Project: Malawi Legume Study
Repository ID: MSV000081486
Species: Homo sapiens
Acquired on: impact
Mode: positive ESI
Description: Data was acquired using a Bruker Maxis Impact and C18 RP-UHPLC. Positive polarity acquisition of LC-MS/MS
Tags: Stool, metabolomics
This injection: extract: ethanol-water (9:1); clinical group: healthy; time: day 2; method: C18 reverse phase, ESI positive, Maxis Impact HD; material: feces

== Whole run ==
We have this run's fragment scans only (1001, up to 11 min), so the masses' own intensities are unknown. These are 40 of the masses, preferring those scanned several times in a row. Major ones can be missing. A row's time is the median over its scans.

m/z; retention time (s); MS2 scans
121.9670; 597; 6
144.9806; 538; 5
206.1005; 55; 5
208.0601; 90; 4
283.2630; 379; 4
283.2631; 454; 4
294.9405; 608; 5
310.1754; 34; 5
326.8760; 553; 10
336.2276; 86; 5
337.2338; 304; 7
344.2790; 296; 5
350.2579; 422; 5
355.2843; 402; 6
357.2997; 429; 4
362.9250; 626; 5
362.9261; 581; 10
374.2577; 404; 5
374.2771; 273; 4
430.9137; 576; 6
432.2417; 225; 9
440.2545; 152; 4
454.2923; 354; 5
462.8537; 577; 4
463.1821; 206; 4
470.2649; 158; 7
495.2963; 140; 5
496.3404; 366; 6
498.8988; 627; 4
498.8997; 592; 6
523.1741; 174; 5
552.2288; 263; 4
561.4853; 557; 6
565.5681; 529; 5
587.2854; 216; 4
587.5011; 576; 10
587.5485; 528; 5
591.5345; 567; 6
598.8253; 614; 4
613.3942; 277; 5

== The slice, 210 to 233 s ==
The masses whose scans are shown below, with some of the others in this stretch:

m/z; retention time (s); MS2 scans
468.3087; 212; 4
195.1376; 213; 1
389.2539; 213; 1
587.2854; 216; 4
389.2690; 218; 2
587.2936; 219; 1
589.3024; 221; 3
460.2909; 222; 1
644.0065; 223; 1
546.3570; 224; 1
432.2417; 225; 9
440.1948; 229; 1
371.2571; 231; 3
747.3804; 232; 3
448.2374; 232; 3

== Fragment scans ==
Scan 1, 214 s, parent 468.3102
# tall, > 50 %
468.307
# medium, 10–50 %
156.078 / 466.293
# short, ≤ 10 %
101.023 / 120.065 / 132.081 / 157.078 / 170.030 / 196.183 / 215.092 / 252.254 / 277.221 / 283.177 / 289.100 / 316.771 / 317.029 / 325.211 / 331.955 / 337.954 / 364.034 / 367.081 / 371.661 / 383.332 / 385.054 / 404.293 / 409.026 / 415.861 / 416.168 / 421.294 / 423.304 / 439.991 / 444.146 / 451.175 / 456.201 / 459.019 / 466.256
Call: By mass alone: 132.081 C9H10N+, 120.065 C4H10NO3+, 101.023 C4H5O3+.

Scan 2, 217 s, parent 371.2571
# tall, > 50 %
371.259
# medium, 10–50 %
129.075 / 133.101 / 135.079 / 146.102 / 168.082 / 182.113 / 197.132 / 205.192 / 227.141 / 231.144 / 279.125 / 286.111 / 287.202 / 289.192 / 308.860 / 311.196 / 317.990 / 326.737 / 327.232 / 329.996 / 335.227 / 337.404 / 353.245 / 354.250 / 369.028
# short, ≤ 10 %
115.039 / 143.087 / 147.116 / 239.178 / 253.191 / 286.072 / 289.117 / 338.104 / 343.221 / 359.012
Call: Best ion formula, uncertain: C24H35O3+. This scan alone may not settle the call. Much of the strong signal is not assigned to this ion.

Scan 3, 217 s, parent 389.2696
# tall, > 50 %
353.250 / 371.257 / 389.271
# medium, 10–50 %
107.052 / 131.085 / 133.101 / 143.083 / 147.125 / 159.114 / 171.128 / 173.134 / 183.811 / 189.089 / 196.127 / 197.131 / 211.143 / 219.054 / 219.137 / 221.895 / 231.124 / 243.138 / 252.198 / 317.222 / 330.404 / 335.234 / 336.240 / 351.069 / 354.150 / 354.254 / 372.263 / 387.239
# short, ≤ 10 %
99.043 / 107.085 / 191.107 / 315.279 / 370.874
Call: By mass alone: 133.101 C10H13+, 131.085 C10H11+, 107.085 C8H11+.

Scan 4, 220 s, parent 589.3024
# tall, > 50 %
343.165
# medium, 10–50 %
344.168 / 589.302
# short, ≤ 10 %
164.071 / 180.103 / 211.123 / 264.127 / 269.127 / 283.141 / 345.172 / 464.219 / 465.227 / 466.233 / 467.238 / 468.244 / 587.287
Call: [M+H]+ of C33H40N4O6; best candidate, uncertain: C=CC1=C(C)C(CC2=NC(=Cc3[nH]c(CC4NC(=O)C(C)=C4CC)c(C)c3CCC(=O)O)C(CCC(=O)O)=C2C)NC1=O. (p = 0.59).
Structure candidates for C33H40N4O6 [M+H]+, most likely first:
  C=CC1=C(C)C(CC2=NC(=Cc3[nH]c(CC4NC(=O)C(C)=C4CC)c(C)c3CCC(=O)O)C(CCC(=O)O)=C2C)NC1=O: 0.59
  none of these: 0.41
Annotated peaks:
  343.165 = C19H23N2O4+
  589.302 = C33H41N4O6+ precursor

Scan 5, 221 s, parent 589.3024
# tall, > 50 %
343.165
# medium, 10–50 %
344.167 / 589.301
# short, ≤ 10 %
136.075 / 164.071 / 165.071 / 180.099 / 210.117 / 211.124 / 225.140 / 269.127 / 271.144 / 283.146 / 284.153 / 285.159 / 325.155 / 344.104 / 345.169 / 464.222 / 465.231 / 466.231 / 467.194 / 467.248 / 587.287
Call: [M+H]+ of C33H40N4O6; best candidate, uncertain: C=CC1=C(C)C(CC2=NC(=Cc3[nH]c(CC4NC(=O)C(C)=C4CC)c(C)c3CCC(=O)O)C(CCC(=O)O)=C2C)NC1=O. (p = 0.62).
Structure candidates for C33H40N4O6 [M+H]+, most likely first:
  C=CC1=C(C)C(CC2=NC(=Cc3[nH]c(CC4NC(=O)C(C)=C4CC)c(C)c3CCC(=O)O)C(CCC(=O)O)=C2C)NC1=O: 0.62
  none of these: 0.38
Annotated peaks:
  164.071 = C9H10NO2+
  343.165 = C19H23N2O4+
  589.301 = C33H41N4O6+ precursor

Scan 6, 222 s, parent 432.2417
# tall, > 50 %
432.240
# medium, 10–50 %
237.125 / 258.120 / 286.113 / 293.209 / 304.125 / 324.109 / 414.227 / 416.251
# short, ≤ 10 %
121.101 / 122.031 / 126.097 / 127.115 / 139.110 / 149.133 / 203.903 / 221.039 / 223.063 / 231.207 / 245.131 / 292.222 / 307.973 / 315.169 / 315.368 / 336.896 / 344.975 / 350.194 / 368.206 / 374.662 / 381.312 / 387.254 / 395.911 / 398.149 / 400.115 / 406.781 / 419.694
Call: By mass alone: 121.101 C9H13+.

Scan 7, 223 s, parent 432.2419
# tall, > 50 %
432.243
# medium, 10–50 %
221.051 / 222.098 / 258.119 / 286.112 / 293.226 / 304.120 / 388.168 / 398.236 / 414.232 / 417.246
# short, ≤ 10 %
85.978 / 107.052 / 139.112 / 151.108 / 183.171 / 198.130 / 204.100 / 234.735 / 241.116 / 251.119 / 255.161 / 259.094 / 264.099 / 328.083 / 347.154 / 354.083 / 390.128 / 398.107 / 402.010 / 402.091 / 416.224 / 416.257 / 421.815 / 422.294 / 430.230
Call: Best ion formula, uncertain: C21H38NO6S+. The call may need more than this one scan.

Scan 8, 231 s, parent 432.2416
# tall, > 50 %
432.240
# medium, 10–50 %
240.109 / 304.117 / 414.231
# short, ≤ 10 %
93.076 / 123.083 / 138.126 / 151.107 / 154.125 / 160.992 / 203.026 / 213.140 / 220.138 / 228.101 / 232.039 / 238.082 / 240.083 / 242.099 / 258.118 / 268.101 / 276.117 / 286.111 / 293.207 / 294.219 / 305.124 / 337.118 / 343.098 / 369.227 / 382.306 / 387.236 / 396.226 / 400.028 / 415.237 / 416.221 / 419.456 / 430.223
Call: Neutral losses: H2O to 414.231. By mass alone: 151.107 C5H15N2O3+.

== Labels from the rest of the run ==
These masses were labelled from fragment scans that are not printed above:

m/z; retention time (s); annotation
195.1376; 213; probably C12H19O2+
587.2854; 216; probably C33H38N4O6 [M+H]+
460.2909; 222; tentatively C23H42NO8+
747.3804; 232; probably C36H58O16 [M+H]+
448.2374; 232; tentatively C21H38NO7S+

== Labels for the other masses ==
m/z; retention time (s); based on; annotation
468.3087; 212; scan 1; unlabelled
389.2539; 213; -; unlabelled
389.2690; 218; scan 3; unlabelled
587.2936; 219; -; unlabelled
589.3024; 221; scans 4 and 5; tentatively C=CC1=C(C)C(CC2=NC(=Cc3[nH]c(CC4NC(=O)C(C)=C4CC)c(C)c3CCC(=O)O)C(CCC(=O)O)=C2C)NC1=O, C33H40N4O6 [M+H]+
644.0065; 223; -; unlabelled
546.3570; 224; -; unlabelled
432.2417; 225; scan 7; tentatively C21H38NO6S+
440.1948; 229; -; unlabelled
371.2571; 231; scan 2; tentatively C24H35O3+ (the spectrum may be mixed)